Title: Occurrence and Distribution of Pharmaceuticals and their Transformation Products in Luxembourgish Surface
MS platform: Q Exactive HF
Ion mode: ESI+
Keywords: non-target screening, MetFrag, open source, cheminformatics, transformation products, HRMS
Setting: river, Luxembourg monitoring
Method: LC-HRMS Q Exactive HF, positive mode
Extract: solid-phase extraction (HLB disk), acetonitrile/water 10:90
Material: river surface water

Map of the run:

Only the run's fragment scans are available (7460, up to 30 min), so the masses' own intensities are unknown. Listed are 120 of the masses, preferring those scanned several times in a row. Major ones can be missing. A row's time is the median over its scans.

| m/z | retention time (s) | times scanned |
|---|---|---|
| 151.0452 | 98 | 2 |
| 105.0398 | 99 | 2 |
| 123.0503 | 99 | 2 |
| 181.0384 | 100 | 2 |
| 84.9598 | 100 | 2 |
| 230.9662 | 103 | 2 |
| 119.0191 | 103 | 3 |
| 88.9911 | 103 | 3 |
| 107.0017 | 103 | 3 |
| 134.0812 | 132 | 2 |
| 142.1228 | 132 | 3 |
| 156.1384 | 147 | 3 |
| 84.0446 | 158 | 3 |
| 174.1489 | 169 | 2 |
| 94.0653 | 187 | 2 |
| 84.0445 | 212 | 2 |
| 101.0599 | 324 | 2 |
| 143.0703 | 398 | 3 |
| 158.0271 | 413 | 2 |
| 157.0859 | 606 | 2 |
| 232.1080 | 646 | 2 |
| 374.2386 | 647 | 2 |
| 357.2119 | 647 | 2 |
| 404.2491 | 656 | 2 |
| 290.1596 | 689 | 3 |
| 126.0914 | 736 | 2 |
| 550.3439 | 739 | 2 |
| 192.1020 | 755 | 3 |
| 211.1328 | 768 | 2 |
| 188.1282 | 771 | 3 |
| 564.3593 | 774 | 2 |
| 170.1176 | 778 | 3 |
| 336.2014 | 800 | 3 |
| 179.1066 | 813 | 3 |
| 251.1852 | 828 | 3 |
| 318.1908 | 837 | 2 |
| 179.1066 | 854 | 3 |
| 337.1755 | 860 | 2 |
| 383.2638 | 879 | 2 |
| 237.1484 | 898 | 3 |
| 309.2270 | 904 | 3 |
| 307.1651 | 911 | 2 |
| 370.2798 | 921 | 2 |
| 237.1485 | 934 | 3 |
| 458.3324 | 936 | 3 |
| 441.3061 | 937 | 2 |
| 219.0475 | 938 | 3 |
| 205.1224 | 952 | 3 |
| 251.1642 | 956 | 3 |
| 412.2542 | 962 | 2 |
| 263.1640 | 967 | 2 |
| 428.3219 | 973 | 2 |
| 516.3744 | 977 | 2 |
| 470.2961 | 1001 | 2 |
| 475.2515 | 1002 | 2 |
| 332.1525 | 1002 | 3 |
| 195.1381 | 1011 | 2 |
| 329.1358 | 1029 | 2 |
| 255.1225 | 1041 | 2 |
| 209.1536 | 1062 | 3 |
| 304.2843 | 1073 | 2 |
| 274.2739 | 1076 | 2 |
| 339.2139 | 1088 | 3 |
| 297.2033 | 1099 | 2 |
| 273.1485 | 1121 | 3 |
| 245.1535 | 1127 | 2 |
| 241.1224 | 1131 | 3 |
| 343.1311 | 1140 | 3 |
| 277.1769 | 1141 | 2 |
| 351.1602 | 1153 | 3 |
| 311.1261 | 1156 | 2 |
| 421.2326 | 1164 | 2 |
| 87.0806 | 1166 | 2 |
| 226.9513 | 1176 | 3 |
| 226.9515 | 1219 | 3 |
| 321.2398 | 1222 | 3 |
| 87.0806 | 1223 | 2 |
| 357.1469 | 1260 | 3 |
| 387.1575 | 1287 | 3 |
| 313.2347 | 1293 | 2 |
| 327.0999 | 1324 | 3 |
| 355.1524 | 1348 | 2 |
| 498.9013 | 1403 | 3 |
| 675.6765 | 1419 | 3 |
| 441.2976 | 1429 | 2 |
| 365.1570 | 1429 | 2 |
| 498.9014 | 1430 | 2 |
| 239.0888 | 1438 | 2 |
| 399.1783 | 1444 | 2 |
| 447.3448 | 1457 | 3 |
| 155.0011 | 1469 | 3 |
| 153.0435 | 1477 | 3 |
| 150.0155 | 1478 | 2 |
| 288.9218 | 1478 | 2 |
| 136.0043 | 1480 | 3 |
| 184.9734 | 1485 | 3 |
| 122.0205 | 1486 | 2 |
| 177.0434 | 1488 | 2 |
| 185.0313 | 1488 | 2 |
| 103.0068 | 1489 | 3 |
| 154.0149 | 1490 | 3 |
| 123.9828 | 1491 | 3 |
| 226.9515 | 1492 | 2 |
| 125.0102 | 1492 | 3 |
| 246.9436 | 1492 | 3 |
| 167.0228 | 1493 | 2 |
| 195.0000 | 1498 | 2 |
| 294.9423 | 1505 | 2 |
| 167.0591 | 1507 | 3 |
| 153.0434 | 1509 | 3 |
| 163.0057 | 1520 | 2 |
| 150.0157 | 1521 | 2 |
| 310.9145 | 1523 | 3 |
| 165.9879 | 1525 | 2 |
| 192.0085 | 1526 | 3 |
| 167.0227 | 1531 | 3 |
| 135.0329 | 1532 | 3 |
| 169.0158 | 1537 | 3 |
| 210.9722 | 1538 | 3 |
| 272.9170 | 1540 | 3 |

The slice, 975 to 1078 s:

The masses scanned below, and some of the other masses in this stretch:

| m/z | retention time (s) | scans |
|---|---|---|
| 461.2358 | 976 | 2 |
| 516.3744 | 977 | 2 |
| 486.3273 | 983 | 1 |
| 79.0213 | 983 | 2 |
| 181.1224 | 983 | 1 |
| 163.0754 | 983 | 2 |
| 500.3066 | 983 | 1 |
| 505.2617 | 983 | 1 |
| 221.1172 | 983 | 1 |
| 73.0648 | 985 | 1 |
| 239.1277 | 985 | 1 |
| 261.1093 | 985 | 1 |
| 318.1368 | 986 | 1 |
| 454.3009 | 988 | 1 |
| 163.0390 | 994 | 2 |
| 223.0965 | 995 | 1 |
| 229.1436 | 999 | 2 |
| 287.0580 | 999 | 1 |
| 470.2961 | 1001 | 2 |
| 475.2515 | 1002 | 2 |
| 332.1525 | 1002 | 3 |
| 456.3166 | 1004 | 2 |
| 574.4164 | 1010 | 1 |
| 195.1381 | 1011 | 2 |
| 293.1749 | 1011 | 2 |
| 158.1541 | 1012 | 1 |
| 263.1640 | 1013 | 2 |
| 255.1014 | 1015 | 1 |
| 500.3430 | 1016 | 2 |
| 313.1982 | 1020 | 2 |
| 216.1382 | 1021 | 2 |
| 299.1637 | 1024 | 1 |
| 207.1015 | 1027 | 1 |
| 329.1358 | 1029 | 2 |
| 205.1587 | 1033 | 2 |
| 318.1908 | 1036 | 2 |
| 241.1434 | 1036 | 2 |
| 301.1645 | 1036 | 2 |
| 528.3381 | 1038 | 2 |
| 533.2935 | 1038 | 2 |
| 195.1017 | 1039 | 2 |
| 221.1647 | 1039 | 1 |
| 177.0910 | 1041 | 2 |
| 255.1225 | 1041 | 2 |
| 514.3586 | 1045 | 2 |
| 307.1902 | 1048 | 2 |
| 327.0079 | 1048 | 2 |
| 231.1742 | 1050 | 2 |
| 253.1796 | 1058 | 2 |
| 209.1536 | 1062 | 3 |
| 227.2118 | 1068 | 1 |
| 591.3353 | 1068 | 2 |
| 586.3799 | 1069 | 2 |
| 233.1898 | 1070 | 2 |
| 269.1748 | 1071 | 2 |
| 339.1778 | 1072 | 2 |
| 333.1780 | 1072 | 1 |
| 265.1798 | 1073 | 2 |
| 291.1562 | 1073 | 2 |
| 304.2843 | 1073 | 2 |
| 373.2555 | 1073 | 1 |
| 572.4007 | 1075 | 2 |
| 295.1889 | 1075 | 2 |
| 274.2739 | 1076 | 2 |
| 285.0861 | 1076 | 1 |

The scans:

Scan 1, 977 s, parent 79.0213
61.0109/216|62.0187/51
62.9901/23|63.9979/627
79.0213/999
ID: Dimethyl sulfoxide, C[S+](C)[O-]; C2H6OS, [M+H]+. No standard was run.
Possible structures for C2H6OS [M+H]+ (probability): Dimethyl sulfoxide, C[S+](C)[O-]: 90%; none of these: 10%
Peak formulas, by exact mass: 79.0213 C2H7OS+ precursor; 61.0109 C2H5S+ (H2O lost)

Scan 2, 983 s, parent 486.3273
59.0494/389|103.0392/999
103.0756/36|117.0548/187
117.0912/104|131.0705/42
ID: Likely formula C22H44O10 ([M+NH4]+, ion C22H48NO10+). Class: Carboxylic acids and derivatives.
Possible structures for C22H44O10 [M+NH4]+ (probability): COCCOCCOCCOCCOCCOCCOCCOCCC(=O)OC(C)(C)C: 22%; CCOCCOCCOCCOCCOCCOCCOCCOCC(=O)OC(C)(C)C: 7%; COCCOCCCOCCOCCOCCOCCOCCOCC(=O)OC(C)(C)C (in silico): 3%; none of these: 68%
Peak formulas, by exact mass: 131.0705 C6H11O3+; 117.0912 C6H13O2+; 117.0548 C5H9O3+; 103.0392 C4H7O3+; 59.0494 C3H7O+

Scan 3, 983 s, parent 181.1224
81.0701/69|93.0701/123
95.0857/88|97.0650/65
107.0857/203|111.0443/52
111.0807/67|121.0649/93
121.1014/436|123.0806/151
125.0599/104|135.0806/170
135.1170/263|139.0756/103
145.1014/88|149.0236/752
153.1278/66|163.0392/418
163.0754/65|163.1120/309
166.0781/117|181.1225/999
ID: The ion is C11H17O2+.
Peak formulas, by exact mass: 181.1225 C11H17O2+ precursor; 163.1120 C11H15O+ (H2O lost); 153.1278 C10H17O+ (CO lost); 145.1014 C11H13+ (2 H2O lost); 139.0756 C8H11O2+ (C3H6 lost); 135.1170 C10H15+ (CH2O2 lost); 135.0806 C9H11O+ (C2H6O lost); 125.0599 C7H9O2+ (C4H8 lost); 123.0806 C8H11O+ (C3H6O lost); 121.1014 C9H13+ (C2H4O2 lost); 121.0649 C8H9O+ (C3H8O lost); 111.0807 C7H11O+ (C4H6O lost); 111.0443 C6H7O2+ (C5H10 lost); 107.0857 C8H11+ (C3H6O2 lost); 97.0650 C6H9O+ (C5H8O lost); 95.0857 C7H11+ (C4H6O2 lost); 93.0701 C7H9+ (C4H8O2 lost); 81.0701 C6H9+

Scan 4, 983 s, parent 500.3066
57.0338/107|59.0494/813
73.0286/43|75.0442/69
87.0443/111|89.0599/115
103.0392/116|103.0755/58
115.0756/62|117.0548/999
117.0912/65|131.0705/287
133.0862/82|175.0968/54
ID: Likely formula C22H42O11 ([M+NH4]+, ion C22H46NO11+).
Peak formulas, by exact mass: 175.0968 C8H15O4+; 133.0862 C6H13O3+; 131.0705 C6H11O3+; 117.0912 C6H13O2+; 117.0548 C5H9O3+; 115.0756 C6H11O2+; 103.0755 C5H11O2+; 103.0392 C4H7O3+; 89.0599 C4H9O2+; 87.0443 C4H7O2+; 75.0442 C3H7O2+; 73.0286 C3H5O2+; 59.0494 C3H7O+; 57.0338 C3H5O+

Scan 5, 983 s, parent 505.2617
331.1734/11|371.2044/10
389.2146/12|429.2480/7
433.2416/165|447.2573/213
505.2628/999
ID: Elutes with scan 4, and together they fit one molecule, C22H42O11, as [M+NH4]+ there and [M+Na]+ here. That would make the ion C22H42NaO11+.
Possible structures for C22H42O11 [M+Na]+ (probability): C=CCOCCOCCOCCOCCOCCOCCOCCOCCOCCC(=O)O: 42%; CCCCCC(=O)OCCOCCOCCOCCOCCOCCOCCOCC(=O)O: 17%; O=C(O)CCOCCOCCOCCOCCOCCOCCOCCOC1CCCCO1: 8%; none of these: 33%
Peak formulas, by exact mass: 505.2628 C22H42NaO11+ precursor; 447.2573 C20H40NaO9+ (C2H2O2 lost); 433.2416 C19H38NaO9+ (C3H4O2 lost); 389.2146 C17H34NaO8+; 371.2044 C17H32NaO7+; 331.1734 C14H28NaO7+

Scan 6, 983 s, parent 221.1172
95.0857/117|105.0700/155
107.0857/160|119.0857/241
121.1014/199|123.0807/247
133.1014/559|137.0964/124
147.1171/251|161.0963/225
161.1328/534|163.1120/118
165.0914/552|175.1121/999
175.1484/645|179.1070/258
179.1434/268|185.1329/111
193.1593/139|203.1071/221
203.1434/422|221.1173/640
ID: Likely formula C13H16O3 ([M+H]+, ion C13H17O3+).
Peak formulas, by exact mass: 221.1173 C13H17O3+ precursor; 203.1071 C13H15O2+ (H2O lost); 179.1070 C11H15O2+ (C2H2O lost); 175.1121 C12H15O+ (CH2O2 lost); 165.0914 C10H13O2+ (C3H4O lost); 163.1120 C11H15O+ (C2H2O2 lost); 161.0963 C11H13O+ (C2H4O2 lost); 147.1171 C11H15+ (C2H2O3 lost); 137.0964 C9H13O+ (C4H4O2 lost); 133.1014 C10H13+ (C3H4O3 lost); 123.0807 C8H11O+ (C5H6O2 lost); 121.1014 C9H13+; 119.0857 C9H11+; 107.0857 C8H11+; 105.0700 C8H9+; 95.0857 C7H11+

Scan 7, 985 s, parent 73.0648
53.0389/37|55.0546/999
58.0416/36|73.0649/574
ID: Likely formula C4H8O ([M+H]+, ion C4H9O+). Class: Organooxygen compounds.
Possible structures for C4H8O [M+H]+ (probability): Butanone, CCC(C)=O: 47%; 2-methylpropanal, CC(C)C=O: 11%; none of these: 42%
Peak formulas, by exact mass: 73.0649 C4H9O+ precursor; 55.0546 C4H7+ (H2O lost)

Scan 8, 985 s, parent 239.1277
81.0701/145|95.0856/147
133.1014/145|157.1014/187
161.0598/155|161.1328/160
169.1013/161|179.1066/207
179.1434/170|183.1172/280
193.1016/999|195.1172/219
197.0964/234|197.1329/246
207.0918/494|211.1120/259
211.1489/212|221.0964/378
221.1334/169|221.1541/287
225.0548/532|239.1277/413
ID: Best ion formula, uncertain: C13H19O4+.

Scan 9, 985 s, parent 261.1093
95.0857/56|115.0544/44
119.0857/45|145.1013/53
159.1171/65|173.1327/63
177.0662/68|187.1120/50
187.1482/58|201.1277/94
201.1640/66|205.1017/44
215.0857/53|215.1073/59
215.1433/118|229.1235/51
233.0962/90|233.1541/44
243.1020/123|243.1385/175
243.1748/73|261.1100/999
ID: Best ion formula, uncertain: C13H18NaO4+. A better scan would help confirm this.

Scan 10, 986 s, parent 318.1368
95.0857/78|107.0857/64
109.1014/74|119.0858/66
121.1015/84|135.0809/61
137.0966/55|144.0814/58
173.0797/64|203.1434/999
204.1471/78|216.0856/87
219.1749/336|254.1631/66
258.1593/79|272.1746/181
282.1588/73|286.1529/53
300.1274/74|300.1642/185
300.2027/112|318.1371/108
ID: Low-mass fragments fit 144.0814 C10H10N+, 137.0966 C9H13O+, 135.0809 C9H11O+, 121.1015 C9H13+, 119.0858 C9H11+, 109.1014 C8H13+, 107.0857 C8H11+, 95.0857 C7H11+. Formula: undetermined. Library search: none.

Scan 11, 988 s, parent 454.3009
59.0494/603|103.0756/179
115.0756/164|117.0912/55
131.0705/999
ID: Best ion formula, uncertain: C21H44NO9+.
Peak formulas, by exact mass: 131.0705 C6H11O3+; 117.0912 C6H13O2+; 115.0756 C6H11O2+; 103.0756 C5H11O2+; 59.0494 C3H7O+

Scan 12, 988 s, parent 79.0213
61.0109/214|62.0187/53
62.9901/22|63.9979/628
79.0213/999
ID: Dimethyl sulfoxide, C[S+](C)[O-]; C2H6OS, [M+H]+. No standard was run.
Possible structures for C2H6OS [M+H]+ (probability): Dimethyl sulfoxide, C[S+](C)[O-]: 90%; none of these: 10%
Peak formulas, by exact mass: 79.0213 C2H7OS+ precursor; 61.0109 C2H5S+ (H2O lost)

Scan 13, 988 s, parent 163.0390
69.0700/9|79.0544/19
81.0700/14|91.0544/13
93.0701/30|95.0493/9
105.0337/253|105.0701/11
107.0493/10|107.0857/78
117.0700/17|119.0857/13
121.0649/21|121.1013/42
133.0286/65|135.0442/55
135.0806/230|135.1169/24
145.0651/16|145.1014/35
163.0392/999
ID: The ion is C9H7O3+.

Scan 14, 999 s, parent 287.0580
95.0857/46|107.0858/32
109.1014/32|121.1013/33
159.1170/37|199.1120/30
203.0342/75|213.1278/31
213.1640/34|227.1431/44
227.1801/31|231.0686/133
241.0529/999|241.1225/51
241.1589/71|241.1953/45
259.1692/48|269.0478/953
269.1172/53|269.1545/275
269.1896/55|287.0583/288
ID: The ion is C15H12ClN2O2+.
Peak formulas, by exact mass: 287.0583 C15H12ClN2O2+ precursor; 269.0478 C15H10ClN2O+ (H2O lost); 241.0529 C14H10ClN2+ (CH2O2 lost); 231.0686 C13H12ClN2+ (C2O2 lost)

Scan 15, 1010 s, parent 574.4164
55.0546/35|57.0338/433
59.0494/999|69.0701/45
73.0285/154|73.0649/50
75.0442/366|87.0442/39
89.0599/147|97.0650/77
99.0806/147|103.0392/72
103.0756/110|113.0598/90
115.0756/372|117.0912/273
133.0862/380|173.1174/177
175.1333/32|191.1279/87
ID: Likely formula C27H56O11 ([M+NH4]+, ion C27H60NO11+).
Peak formulas, by exact mass: 191.1279 C9H19O4+; 173.1174 C9H17O3+; 133.0862 C6H13O3+; 117.0912 C6H13O2+; 115.0756 C6H11O2+; 113.0598 C6H9O2+; 103.0756 C5H11O2+; 103.0392 C4H7O3+; 99.0806 C6H11O+; 97.0650 C6H9O+; 89.0599 C4H9O2+; 75.0442 C3H7O2+; 73.0649 C4H9O+; 73.0285 C3H5O2+; 69.0701 C5H9+; 59.0494 C3H7O+; 57.0338 C3H5O+

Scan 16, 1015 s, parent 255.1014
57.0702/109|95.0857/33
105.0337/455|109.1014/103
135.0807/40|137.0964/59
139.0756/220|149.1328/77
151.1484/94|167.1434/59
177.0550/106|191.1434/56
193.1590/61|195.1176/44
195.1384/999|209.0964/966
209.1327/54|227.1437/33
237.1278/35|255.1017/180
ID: Likely Ketoprofen, CC(C(=O)O)c1cccc(C(=O)c2ccccc2)c1 (C16H14O3, [M+H]+). Class: Benzene and substituted derivatives.
Possible structures for C16H14O3 [M+H]+ (probability): Ketoprofen, CC(C(=O)O)c1cccc(C(=O)c2ccccc2)c1: 89%; none of these: 11%
Peak formulas, by exact mass: 255.1017 C16H15O3+ precursor; 209.0964 C15H13O+ (CH2O2 lost); 177.0550 C10H9O3+ (C6H6 lost); 139.0756 C8H11O2+; 135.0807 C9H11O+; 105.0337 C7H5O+ benzoyl; 57.0702 C4H9+

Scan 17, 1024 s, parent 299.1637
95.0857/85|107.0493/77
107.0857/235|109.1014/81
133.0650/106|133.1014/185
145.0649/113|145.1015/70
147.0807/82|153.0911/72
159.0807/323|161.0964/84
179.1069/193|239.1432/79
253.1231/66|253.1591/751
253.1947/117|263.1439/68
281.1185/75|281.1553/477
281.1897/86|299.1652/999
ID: The ion is C19H23O3+. Class: Steroids and steroid derivatives.
Peak formulas, by exact mass: 299.1652 C19H23O3+ precursor; 281.1553 C19H21O2+ (H2O lost); 263.1439 C19H19O+ (2 H2O lost); 253.1591 C18H21O+ (CH2O2 lost); 253.1231 C17H17O2+ (C2H6O lost); 239.1432 C17H19O+ (C2H4O2 lost); 179.1069 C11H15O2+; 161.0964 C11H13O+; 159.0807 C11H11O+; 153.0911 C9H13O2+; 147.0807 C10H11O+; 145.1015 C11H13+; 145.0649 C10H9O+; 133.1014 C10H13+; 133.0650 C9H9O+; 109.1014 C8H13+; 107.0857 C8H11+; 107.0493 C7H7O+; 95.0857 C7H11+

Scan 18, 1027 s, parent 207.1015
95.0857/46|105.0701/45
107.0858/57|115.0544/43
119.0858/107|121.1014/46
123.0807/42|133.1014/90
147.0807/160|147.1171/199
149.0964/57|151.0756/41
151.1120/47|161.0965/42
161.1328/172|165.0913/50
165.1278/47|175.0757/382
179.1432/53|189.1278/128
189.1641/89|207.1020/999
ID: The ion is C12H15O3+.
Peak formulas, by exact mass: 207.1020 C12H15O3+ precursor; 175.0757 C11H11O2+ (CH4O lost); 165.0913 C10H13O2+ (C2H2O lost); 161.0965 C11H13O+ (CH2O2 lost); 151.1120 C10H15O+ (C2O2 lost); 151.0756 C9H11O2+ (C3H4O lost); 149.0964 C10H13O+ (C2H2O2 lost); 147.0807 C10H11O+ (C2H4O2 lost); 133.1014 C10H13+ (C2H2O3 lost); 123.0807 C8H11O+ (C4H4O2 lost); 121.1014 C9H13+ (C3H2O3 lost); 119.0858 C9H11+ (C3H4O3 lost); 115.0544 C9H7+ (C3H8O3 lost); 107.0858 C8H11+; 105.0701 C8H9+; 95.0857 C7H11+

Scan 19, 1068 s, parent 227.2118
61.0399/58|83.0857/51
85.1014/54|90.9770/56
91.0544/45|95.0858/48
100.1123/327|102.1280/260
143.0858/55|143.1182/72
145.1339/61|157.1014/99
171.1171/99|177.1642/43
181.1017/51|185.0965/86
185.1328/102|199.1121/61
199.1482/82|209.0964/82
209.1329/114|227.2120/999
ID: Likely formula C13H26N2O ([M+H]+, ion C13H27N2O+).
Possible structures for C13H26N2O [M+H]+ (probability): 1-cyclohexyl-3-(3-methylpentan-2-yl)urea, CCC(C)C(C)NC(=O)NC1CCCCC1: 8%; 1-cyclohexyl-3-(3,3-dimethylbutan-2-yl)urea, CC(NC(=O)NC1CCCCC1)C(C)(C)C: 6%; none of these: 86%
Peak formulas, by exact mass: 227.2120 C13H27N2O+ precursor; 145.1339 C7H17N2O+ (C6H10 lost); 143.1182 C7H15N2O+ (C6H12 lost); 102.1280 C6H16N+; 100.1123 C6H14N+; 95.0858 C7H11+; 91.0544 C7H7+; 85.1014 C6H13+; 83.0857 C6H11+

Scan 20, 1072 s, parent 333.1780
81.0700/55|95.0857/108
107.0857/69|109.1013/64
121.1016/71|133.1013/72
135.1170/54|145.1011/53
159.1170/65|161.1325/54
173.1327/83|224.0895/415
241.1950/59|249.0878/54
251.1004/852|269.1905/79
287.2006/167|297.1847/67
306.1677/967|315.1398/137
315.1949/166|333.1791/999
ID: Best ion formula, uncertain: C16H26N2NaO4+.
Peak formulas, by exact mass: 333.1791 C16H26N2NaO4+ precursor; 306.1677 C15H25NNaO4+ (HCN lost); 251.1004 C10H16N2NaO4+ (C6H10 lost); 224.0895 C9H15NNaO4+; 173.1327 C13H17+; 161.1325 C12H17+; 159.1170 C12H15+; 145.1011 C11H13+; 135.1170 C10H15+; 133.1013 C10H13+; 121.1016 C9H13+; 109.1013 C8H13+; 107.0857 C8H11+; 95.0857 C7H11+; 81.0700 C6H9+

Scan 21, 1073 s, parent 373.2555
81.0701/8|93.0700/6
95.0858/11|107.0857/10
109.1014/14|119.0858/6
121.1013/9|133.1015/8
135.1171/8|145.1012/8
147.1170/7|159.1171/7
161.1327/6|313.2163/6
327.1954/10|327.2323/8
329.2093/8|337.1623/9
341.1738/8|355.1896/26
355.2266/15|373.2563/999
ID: Low-mass fragments fit 161.1327 C12H17+, 159.1171 C12H15+, 147.1170 C11H15+, 145.1012 C11H13+, 135.1171 C10H15+, 133.1015 C10H13+, 121.1013 C9H13+, 119.0858 C9H11+, 109.1014 C8H13+, 107.0857 C8H11+, 95.0858 C7H11+, 93.0700 C7H9+, 81.0701 C6H9+. Formula: undetermined. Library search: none.

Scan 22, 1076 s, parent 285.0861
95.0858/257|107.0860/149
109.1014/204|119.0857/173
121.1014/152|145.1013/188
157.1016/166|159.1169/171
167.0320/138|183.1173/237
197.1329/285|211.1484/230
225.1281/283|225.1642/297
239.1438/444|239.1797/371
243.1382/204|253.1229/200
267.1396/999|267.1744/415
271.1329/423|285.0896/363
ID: Low-mass fragments fit 121.1014 C9H13+, 119.0857 C9H11+, 107.0860 C8H11+, 95.0858 C7H11+. Formula: undetermined. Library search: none.

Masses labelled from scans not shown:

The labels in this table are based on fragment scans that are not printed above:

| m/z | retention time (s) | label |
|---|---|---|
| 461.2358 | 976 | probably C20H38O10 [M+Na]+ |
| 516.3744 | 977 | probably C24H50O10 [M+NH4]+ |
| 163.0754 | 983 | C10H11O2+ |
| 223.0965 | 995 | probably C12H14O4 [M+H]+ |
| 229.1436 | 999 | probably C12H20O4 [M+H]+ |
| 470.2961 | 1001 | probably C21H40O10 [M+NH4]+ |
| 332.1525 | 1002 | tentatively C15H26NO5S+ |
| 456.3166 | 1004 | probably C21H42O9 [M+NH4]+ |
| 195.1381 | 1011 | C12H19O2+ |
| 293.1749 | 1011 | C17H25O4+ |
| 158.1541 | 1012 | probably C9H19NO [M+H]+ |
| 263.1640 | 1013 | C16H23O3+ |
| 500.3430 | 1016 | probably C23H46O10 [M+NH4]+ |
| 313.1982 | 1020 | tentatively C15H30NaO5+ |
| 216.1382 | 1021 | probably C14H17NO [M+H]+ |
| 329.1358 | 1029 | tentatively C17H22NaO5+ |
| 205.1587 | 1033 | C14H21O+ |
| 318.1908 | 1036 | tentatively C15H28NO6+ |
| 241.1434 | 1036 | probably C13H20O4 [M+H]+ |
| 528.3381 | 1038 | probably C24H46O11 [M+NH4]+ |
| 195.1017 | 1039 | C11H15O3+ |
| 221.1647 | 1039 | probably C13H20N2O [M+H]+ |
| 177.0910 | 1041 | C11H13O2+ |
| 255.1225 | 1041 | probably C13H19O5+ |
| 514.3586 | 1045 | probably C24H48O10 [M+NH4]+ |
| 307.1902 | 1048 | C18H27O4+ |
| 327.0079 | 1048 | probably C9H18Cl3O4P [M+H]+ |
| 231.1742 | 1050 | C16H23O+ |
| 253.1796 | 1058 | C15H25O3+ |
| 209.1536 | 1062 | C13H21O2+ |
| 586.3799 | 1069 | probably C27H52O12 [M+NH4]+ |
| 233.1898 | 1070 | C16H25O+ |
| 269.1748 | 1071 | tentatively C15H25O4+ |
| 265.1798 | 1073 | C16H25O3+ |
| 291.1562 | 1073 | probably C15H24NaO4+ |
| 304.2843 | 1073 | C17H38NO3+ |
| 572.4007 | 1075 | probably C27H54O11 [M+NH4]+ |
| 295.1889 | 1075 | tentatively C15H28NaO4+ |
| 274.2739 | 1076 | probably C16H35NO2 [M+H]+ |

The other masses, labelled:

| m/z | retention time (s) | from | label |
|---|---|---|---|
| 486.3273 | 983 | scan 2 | probably C22H44O10 [M+NH4]+ |
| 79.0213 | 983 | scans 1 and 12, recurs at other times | Dimethyl sulfoxide, C2H6OS [M+H]+, usually a lab contaminant (perhaps background, or a peak's tail) |
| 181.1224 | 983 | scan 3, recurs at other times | C11H17O2+ (perhaps background, or a peak's tail) |
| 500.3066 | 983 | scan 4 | probably C22H42O11 [M+NH4]+ |
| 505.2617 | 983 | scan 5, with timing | probably [M+Na]+ of the molecule that gives 500.3066 (C22H42O11) |
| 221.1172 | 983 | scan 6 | probably C13H16O3 [M+H]+ |
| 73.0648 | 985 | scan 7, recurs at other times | probably C4H8O [M+H]+ (perhaps background, or a peak's tail) |
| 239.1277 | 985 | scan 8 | tentatively C13H19O4+ |
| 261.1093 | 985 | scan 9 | tentatively C13H18NaO4+ |
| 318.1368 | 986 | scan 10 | unlabelled |
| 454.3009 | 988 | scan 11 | tentatively C21H44NO9+ |
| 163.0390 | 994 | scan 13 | probably C9H7O3+ |
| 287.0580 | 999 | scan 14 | C15H12ClN2O2+ |
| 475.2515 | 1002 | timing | probably [M+Na]+ of the molecule that gives 470.2961 (C21H40O10) |
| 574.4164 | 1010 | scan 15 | probably C27H56O11 [M+NH4]+ |
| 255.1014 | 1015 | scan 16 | likely Ketoprofen, C16H14O3 [M+H]+ |
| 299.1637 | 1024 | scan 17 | C19H23O3+ |
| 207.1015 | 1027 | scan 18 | C12H15O3+ |
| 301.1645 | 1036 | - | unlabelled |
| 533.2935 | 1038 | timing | probably [M+Na]+ of the molecule that gives 528.3381 (C24H46O11) |
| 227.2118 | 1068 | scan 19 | probably C13H26N2O [M+H]+ |
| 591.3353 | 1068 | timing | probably [M+Na]+ of the molecule that gives 586.3799 (C27H52O12) |
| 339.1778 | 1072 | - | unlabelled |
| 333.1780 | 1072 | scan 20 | tentatively C16H26N2NaO4+ |
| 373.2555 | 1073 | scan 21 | unlabelled |
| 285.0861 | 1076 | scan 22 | unlabelled |

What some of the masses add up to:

- At 983 s, 2 masses probably come from one molecule, C22H42O11: 500.3066 [M+NH4]+ and 505.2617 [M+Na]+.
- At 1001 s, 2 masses probably come from one molecule, C21H40O10: 470.2961 [M+NH4]+ and 475.2515 [M+Na]+.
- At 1038 s, 2 masses probably come from one molecule, C24H46O11: 528.3381 [M+NH4]+ and 533.2935 [M+Na]+.
- At 1069 s, 2 masses probably come from one molecule, C27H52O12: 586.3799 [M+NH4]+ and 591.3353 [M+Na]+.